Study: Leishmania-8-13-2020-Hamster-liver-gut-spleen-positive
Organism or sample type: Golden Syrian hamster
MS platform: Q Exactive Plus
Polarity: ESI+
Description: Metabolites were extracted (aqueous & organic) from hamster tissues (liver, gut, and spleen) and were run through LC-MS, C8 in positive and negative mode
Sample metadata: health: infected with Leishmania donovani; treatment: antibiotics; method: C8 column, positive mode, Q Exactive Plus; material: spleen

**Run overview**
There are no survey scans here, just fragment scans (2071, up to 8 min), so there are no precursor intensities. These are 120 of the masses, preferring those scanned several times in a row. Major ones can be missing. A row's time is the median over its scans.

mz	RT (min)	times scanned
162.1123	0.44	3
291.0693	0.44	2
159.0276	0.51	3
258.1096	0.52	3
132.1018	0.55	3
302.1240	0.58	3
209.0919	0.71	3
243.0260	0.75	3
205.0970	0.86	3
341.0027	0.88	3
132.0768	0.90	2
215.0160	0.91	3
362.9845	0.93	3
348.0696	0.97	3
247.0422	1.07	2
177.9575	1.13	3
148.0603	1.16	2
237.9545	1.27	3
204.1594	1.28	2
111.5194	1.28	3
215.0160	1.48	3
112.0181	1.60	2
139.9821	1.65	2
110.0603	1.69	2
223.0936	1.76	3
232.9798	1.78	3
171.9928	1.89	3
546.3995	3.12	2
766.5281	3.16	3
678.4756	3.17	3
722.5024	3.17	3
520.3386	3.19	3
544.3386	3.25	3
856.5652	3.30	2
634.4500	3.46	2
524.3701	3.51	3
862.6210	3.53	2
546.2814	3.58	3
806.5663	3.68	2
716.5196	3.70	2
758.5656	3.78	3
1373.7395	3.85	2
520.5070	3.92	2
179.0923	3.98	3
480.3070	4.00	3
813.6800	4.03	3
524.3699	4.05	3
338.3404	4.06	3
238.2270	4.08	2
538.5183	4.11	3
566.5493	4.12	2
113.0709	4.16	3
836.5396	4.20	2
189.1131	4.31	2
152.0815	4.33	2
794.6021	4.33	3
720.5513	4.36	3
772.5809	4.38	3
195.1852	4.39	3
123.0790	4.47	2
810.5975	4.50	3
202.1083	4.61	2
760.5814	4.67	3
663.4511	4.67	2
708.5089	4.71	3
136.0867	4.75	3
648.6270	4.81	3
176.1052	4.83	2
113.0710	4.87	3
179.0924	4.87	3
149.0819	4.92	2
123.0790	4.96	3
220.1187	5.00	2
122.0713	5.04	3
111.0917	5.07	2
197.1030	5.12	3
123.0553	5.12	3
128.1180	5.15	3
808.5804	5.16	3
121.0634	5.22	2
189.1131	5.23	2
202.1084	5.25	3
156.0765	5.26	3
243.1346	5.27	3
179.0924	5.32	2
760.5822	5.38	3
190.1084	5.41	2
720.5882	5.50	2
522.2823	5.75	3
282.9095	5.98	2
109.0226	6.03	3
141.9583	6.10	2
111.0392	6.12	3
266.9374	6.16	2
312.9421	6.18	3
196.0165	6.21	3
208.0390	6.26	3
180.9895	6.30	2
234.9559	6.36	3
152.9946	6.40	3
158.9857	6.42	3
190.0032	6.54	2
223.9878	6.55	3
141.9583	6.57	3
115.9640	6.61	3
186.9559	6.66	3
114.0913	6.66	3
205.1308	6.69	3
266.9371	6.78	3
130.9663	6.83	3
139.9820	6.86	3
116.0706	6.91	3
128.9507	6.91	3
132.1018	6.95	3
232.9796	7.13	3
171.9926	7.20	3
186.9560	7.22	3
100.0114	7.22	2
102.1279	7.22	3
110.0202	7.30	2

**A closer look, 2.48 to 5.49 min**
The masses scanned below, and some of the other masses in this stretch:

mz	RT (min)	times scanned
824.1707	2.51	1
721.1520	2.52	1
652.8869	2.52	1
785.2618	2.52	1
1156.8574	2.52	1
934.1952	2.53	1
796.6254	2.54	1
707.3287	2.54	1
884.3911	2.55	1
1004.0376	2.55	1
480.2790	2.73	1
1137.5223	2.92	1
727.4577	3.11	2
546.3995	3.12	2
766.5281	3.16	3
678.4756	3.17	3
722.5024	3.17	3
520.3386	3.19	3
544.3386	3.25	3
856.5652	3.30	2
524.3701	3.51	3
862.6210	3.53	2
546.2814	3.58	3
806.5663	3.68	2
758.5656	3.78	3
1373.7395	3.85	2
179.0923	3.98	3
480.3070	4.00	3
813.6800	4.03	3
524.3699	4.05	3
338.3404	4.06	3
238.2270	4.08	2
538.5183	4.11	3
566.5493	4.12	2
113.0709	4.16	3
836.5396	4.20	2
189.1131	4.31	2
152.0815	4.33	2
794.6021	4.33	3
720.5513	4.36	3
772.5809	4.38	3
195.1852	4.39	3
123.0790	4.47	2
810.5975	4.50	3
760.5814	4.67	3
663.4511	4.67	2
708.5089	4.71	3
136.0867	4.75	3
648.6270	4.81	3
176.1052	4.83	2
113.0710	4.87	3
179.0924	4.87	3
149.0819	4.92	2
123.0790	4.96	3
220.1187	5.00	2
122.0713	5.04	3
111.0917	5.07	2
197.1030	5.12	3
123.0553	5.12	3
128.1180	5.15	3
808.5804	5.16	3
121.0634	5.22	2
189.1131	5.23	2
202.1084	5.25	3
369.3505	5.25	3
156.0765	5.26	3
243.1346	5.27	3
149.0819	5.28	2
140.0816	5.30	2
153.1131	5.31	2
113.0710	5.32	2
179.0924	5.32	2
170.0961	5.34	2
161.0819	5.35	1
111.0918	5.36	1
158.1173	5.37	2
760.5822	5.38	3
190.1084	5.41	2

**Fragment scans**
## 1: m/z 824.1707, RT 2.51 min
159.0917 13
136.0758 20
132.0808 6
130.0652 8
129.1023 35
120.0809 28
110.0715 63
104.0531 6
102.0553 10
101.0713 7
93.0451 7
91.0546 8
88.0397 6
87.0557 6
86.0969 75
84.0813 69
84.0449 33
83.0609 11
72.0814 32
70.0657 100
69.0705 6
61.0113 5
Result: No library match. No formula scored well. Small ions: 110.0715 C5H8N3+, 86.0969 C5H12N+, 84.0813 C5H10N+, 84.0449 C4H6NO+, 70.0657 C4H8N+. Possible markers: 110.0715 (histidine immonium), 86.0969 (leucine or isoleucine immonium), 84.0813 (lysine or pipecolate immonium).

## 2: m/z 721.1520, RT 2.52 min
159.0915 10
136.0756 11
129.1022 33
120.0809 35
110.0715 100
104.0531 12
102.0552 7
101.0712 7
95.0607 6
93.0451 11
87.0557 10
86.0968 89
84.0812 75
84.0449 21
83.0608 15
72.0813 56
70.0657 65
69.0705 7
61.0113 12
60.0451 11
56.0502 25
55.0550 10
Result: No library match. No formula scored well. Small ions: 110.0715 C5H8N3+, 86.0968 C5H12N+, 84.0812 C5H10N+, 72.0813 C4H10N+, 70.0657 C4H8N+. Possible markers: 110.0715 (histidine immonium), 86.0968 (leucine or isoleucine immonium), 84.0812 (lysine or pipecolate immonium).

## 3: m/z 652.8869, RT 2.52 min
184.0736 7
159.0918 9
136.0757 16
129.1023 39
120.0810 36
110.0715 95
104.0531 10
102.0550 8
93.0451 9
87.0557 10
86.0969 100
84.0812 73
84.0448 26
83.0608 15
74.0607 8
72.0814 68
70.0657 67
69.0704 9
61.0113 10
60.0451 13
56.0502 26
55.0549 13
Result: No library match. No formula scored well. Small ions: 110.0715 C5H8N3+, 86.0969 C5H12N+, 84.0812 C5H10N+, 72.0814 C4H10N+, 70.0657 C4H8N+. Possible markers: 110.0715 (histidine immonium), 84.0812 (lysine or pipecolate immonium), 70.0657 (proline immonium).

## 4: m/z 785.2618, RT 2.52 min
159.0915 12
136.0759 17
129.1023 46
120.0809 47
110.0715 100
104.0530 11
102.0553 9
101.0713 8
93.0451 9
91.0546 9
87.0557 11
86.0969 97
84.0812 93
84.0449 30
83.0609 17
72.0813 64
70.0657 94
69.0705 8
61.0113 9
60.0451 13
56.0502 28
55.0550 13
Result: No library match. No formula scored well. Small ions: 110.0715 C5H8N3+, 86.0969 C5H12N+, 84.0812 C5H10N+, 72.0813 C4H10N+, 70.0657 C4H8N+. Possible markers: 110.0715 (histidine immonium), 86.0969 (leucine or isoleucine immonium), 84.0812 (lysine or pipecolate immonium).

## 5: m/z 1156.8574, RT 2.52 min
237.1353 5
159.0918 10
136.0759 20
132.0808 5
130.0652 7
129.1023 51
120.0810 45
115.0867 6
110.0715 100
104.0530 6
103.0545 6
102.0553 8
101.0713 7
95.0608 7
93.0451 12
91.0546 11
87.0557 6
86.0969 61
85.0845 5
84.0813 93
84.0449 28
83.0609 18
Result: Ion C58H114N11O12+, likely [2M+NH4]+ of C29H55N5O6; structure open. Another ion of the same compound would help confirm this.

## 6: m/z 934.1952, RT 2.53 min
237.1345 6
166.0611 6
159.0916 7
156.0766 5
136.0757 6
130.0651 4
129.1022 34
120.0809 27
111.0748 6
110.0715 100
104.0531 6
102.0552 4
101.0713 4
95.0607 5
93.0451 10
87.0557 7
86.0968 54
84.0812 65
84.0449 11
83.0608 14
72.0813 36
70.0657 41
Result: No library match. No formula scored well. Small ions: 110.0715 C5H8N3+, 86.0968 C5H12N+, 84.0812 C5H10N+, 72.0813 C4H10N+, 70.0657 C4H8N+. Possible markers: 110.0715 (histidine immonium), 86.0968 (leucine or isoleucine immonium), 84.0812 (lysine or pipecolate immonium).

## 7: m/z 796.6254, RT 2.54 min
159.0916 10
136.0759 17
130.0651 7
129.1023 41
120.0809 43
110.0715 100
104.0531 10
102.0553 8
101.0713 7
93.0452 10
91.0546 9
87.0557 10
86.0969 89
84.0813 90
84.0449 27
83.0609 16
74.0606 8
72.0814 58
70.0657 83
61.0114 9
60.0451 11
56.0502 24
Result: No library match. No formula scored well. Small ions: 110.0715 C5H8N3+, 86.0969 C5H12N+, 84.0813 C5H10N+, 72.0814 C4H10N+, 70.0657 C4H8N+. Possible markers: 110.0715 (histidine immonium), 84.0813 (lysine or pipecolate immonium), 70.0657 (proline immonium).

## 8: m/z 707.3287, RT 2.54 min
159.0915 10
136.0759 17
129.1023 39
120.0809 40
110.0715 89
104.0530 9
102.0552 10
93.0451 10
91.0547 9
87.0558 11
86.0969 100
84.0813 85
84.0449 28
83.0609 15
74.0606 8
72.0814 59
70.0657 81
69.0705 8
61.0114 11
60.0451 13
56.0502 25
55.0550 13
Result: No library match. No formula scored well. Small ions: 110.0715 C5H8N3+, 86.0969 C5H12N+, 84.0813 C5H10N+, 72.0814 C4H10N+, 70.0657 C4H8N+. Possible markers: 110.0715 (histidine immonium), 84.0813 (lysine or pipecolate immonium), 70.0657 (proline immonium).

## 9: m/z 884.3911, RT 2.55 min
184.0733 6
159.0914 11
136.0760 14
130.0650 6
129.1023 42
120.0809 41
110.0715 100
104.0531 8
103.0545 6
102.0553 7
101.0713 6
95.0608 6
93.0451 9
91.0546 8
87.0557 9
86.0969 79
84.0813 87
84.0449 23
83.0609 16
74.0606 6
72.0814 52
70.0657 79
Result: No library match. No formula scored well. Small ions: 110.0715 C5H8N3+, 86.0969 C5H12N+, 84.0813 C5H10N+, 72.0814 C4H10N+, 70.0657 C4H8N+. Possible markers: 110.0715 (histidine immonium), 84.0813 (lysine or pipecolate immonium), 70.0657 (proline immonium).

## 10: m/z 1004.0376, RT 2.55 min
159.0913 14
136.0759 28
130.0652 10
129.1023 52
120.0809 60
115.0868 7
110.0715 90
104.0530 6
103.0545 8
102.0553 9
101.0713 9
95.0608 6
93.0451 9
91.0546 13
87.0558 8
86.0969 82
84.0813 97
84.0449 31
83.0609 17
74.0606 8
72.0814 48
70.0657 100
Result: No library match. No formula scored well. Small ions: 120.0809 C8H10N+, 110.0715 C5H8N3+, 86.0969 C5H12N+, 84.0813 C5H10N+, 70.0657 C4H8N+. Possible markers: 120.0809 (phenylalanine immonium), 110.0715 (histidine immonium), 84.0813 (lysine or pipecolate immonium).

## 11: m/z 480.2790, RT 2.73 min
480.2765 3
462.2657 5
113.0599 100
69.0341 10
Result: Fragments: 113.0599 C6H9O2+, 69.0341 C4H5O+. Tentatively C=C(C)C(=O)OCCOCCOCCOCCOCCOCCOCCOC(=O)C(=C)C (C22H38O10, [M+NH4]+). Likely class: Carboxylic acids and derivatives.
Possible structures for C22H38O10 [M+NH4]+ (probability): C=C(C)C(=O)OCCOCCOCCOCCOCCOCCOCCOC(=O)C(=C)C (0.54); none of these (0.46)

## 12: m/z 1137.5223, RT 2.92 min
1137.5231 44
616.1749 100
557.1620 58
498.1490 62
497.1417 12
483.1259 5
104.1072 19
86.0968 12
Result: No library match. No formula scored well. Small ions: 104.1072 C5H14NO+, 86.0968 C5H12N+. Possible markers: 104.1072 (choline).

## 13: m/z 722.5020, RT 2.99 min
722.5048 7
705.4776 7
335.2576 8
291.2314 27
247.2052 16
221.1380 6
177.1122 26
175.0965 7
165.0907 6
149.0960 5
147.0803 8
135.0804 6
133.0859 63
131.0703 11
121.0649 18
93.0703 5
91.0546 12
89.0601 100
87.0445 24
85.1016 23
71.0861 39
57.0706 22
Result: [M+NH4]+ of C37H68O12; a weak lead is CCCCCCCCCc1ccc(OCCOCCOCCOCCOCCOCCOCCOCCOCCOCCOCCO)cc1 or something close to it. Likely class: Phenol ethers.
Possible structures for C37H68O12 [M+NH4]+ (probability): CCCCCCCCCc1ccc(OCCOCCOCCOCCOCCOCCOCCOCCOCCOCCOCCO)cc1 (0.37); CCCCCCC(C)(C)c1ccc(OCCOCCOCCOCCOCCOCCOCCOCCOCCOCCOCCO)cc1 (0.11); CCC(C)CCC(CC)c1ccc(OCCOCCOCCOCCOCCOCCOCCOCCOCCOCCOCCO)cc1 (0.06); none of these (0.46)

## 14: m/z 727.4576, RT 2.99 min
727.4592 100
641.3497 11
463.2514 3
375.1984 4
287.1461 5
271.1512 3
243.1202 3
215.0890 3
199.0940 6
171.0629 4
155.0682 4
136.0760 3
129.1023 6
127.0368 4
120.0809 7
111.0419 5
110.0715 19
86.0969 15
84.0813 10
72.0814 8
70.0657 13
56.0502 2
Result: Elutes with scan 13, and together they fit one molecule, C37H68O12, as [M+NH4]+ there and [M+Na]+ here. Going by this scan only: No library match. No formula scored well. Small ions: 110.0715 C5H8N3+, 86.0969 C5H12N+, 84.0813 C5H10N+, 72.0814 C4H10N+, 70.0657 C4H8N+. Possible markers: 110.0715 (histidine immonium), 86.0969 (leucine or isoleucine immonium), 84.0813 (lysine or pipecolate immonium).

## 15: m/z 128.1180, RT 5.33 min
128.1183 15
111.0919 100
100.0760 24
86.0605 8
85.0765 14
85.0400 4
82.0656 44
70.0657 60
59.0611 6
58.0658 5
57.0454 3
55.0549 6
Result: Ion C6H14N3+, likely [M+H]+ of C6H13N3; structure open.
Possible structures for C6H13N3 [M+H]+ (probability): 2-(2-methyl-4,5-dihydroimidazol-1-yl)ethanamine, CC1=NCCN1CCN (0.23); (2-methyl-1,4,5,6-tetrahydropyrimidin-6-yl)methanamine, CC1=NCCC(CN)N1 (0.06); 2,6-dimethyl-1,4,5,6-tetrahydropyrimidin-4-amine, CC1=NC(N)CC(C)N1 (0.04); none of these (0.67)

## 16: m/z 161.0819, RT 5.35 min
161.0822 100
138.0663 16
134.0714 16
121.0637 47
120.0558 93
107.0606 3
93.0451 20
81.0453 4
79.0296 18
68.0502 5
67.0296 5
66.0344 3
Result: Assigned product ions: 120.0558 C6H6N3+, 93.0451 C5H5N2+. Composition C8H9N4+; not identified further.

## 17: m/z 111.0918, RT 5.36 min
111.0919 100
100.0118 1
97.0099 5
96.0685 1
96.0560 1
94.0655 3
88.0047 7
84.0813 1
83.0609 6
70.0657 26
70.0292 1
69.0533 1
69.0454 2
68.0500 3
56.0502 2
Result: Fragment formulas: 94.0655 C6H8N+, 83.0609 C4H7N2+, 70.0657 C4H8N+, 68.0500 C4H6N+. Composition C6H11N2+; not identified further.

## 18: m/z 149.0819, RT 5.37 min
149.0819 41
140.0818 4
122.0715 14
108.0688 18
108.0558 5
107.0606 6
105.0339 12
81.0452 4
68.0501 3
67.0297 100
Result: Composition C7H9N4+; not identified further.

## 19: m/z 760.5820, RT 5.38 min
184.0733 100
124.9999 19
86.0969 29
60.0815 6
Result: Level 3: PC 34:1 | C42H82NO8P | [M+H]+.

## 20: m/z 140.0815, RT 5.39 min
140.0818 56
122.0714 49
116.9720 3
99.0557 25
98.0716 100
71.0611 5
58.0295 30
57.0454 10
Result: Assigned ions: 122.0714 C6H8N3+, 99.0557 C4H7N2O+, 98.0716 C4H8N3+, 58.0295 C2H4NO+. Composition C6H10N3O+; not identified further. Likely class: Organonitrogen compounds.

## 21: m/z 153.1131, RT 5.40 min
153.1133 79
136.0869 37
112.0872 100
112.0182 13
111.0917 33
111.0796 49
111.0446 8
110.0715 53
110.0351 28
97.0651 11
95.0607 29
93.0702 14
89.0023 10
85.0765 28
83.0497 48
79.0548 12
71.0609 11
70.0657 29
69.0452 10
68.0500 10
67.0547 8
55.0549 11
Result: Composition C7H13N4+; not identified further.

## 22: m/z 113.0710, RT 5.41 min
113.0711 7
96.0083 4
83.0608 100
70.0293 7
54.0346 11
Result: Assigned product ions: 83.0608 C4H7N2+, 54.0346 C3H4N+. Ion C5H9N2O+, likely [M+H]+ of C5H8N2O; structure open.

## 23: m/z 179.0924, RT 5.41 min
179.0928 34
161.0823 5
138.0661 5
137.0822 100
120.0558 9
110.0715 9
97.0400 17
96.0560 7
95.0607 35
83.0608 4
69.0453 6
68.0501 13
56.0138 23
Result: Composition C8H11N4O+; not identified further. Likely class: Azoles.

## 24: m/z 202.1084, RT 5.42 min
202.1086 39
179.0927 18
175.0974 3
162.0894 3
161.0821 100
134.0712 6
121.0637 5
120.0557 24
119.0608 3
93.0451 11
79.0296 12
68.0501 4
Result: Composition C10H12N5+; not identified further.

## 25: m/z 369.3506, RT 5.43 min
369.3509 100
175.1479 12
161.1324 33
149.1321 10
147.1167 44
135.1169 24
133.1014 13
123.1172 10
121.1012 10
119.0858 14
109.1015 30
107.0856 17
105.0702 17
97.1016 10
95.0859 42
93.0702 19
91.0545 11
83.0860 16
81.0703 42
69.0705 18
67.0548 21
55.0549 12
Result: Composition C27H45+; not identified further. Likely class: Steroids and steroid derivatives.

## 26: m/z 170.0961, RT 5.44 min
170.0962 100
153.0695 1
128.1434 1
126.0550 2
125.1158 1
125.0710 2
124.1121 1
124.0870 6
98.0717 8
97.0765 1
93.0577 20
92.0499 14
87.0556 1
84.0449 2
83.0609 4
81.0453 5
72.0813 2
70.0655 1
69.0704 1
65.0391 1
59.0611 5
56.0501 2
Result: Assigned product ions: 92.0499 C6H6N+, 56.0501 C3H6N+. Composition C12H12N+; not identified further. Likely class: Benzene and substituted derivatives.

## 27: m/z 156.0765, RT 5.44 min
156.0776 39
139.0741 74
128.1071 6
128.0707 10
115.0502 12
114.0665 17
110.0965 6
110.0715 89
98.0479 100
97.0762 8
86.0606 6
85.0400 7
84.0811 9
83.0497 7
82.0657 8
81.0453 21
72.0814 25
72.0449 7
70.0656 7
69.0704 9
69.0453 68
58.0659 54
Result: Ion C6H10N3O2+, likely [M+H]+ of C6H9N3O2; structure open.
Possible structures for C6H9N3O2 [M+H]+ (probability): histidine, NC(Cc1c[nH]cn1)C(=O)O (0.35); none of these (0.65)

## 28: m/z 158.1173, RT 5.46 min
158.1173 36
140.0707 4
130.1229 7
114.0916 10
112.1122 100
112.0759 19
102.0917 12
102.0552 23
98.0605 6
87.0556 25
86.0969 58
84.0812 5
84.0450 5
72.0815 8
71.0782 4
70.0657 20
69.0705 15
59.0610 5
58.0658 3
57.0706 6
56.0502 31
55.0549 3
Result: Ion C8H16NO2+, likely [M+H]+ of C8H15NO2; structure open. Likely class: Carboxylic acids and derivatives.
Possible structures for C8H15NO2 [M+H]+ (probability): 2-(ethenylamino)-4-methylpentanoic acid, C=CNC(CC(C)C)C(=O)O (0.13); 2-methyl-4-(2-methylpropyl)-1,3-oxazolidin-5-one, CC(C)CC1NC(C)OC1=O (0.04); none of these (0.83)

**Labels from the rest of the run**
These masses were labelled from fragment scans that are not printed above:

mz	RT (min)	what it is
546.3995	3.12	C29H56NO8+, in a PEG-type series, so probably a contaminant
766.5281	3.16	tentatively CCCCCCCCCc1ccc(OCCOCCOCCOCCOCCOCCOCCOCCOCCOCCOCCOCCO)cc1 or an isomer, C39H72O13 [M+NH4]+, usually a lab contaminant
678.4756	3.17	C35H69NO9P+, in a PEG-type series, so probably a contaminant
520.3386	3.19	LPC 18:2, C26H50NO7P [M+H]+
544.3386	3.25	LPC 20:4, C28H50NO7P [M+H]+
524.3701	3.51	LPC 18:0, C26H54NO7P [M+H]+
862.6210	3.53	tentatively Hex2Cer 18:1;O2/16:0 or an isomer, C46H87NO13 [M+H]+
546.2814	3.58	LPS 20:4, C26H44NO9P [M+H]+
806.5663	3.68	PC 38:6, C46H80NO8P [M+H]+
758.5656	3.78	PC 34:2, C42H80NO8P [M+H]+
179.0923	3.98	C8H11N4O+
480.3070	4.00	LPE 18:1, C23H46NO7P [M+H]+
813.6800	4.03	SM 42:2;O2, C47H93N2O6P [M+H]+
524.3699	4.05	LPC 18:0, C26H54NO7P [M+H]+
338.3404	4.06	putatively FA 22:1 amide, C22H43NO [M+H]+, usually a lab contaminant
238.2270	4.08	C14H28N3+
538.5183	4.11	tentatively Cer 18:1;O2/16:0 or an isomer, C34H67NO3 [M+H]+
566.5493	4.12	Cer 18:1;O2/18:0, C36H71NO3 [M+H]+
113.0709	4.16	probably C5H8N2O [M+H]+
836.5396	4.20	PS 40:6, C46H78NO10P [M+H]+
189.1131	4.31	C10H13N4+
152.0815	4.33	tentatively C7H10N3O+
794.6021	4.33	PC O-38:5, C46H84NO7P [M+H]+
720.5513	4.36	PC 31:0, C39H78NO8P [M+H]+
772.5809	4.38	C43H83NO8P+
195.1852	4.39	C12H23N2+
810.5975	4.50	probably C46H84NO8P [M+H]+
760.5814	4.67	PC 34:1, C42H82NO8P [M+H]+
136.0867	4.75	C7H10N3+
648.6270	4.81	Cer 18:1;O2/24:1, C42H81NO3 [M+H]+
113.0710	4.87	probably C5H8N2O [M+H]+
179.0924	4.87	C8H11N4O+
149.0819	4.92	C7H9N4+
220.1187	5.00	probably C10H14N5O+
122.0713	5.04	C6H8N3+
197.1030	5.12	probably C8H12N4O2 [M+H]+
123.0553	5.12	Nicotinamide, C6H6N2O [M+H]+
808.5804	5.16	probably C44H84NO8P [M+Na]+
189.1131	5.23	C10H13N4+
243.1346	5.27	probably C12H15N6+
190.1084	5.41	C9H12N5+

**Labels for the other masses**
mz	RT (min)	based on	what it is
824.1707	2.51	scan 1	unassigned
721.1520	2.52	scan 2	unassigned
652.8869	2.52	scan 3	unassigned
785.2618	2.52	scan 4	unassigned
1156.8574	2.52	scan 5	probably C29H55N5O6 [2M+NH4]+
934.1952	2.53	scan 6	unassigned
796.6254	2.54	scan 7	unassigned
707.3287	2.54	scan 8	unassigned
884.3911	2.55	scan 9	unassigned
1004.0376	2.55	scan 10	unassigned
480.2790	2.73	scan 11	tentatively C=C(C)C(=O)OCCOCCOCCOCCOCCOCCOCCOC(=O)C(=C)C, C22H38O10 [M+NH4]+, usually a lab contaminant
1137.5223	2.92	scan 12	unassigned
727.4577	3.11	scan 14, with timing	probably [M+Na]+ of the molecule that gives 722.5024 (C37H68O12), usually a lab contaminant
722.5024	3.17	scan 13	tentatively CCCCCCCCCc1ccc(OCCOCCOCCOCCOCCOCCOCCOCCOCCOCCOCCO)cc1 or an isomer, C37H68O12 [M+NH4]+, usually a lab contaminant
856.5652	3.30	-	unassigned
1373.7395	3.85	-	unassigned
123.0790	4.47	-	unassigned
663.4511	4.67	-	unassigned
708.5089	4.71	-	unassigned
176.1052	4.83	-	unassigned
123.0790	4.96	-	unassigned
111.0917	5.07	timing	probably [M+H-NH3]+ of the molecule that gives 128.1180 (C6H13N3)
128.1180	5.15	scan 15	probably C6H13N3 [M+H]+
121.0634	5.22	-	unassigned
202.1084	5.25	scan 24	C10H12N5+
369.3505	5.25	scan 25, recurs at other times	C27H45+ (perhaps background, or a peak's tail)
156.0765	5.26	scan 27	probably C6H9N3O2 [M+H]+
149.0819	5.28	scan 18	C7H9N4+
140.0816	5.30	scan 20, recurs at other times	C6H10N3O+ (perhaps background, or a peak's tail)
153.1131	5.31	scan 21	C7H13N4+
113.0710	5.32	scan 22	probably C5H8N2O [M+H]+
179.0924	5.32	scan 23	C8H11N4O+
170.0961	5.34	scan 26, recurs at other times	C12H12N+ (perhaps background, or a peak's tail)
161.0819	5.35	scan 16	C8H9N4+
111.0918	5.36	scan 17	C6H11N2+
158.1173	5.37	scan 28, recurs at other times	probably C8H15NO2 [M+H]+ (perhaps background, or a peak's tail)
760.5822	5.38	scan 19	PC 34:1, C42H82NO8P [M+H]+

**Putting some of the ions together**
- At 3.17 min, 2 masses probably come from one molecule, tentatively CCCCCCCCCc1ccc(OCCOCCOCCOCCOCCOCCOCCOCCOCCOCCOCCO)cc1 or an isomer (C37H68O12), usually a lab contaminant: 722.5024 [M+NH4]+ and 727.4577 [M+Na]+.
- At 5.15 min, 2 masses probably come from one molecule, C6H13N3: 128.1180 [M+H]+ and 111.0917 [M+H-NH3]+.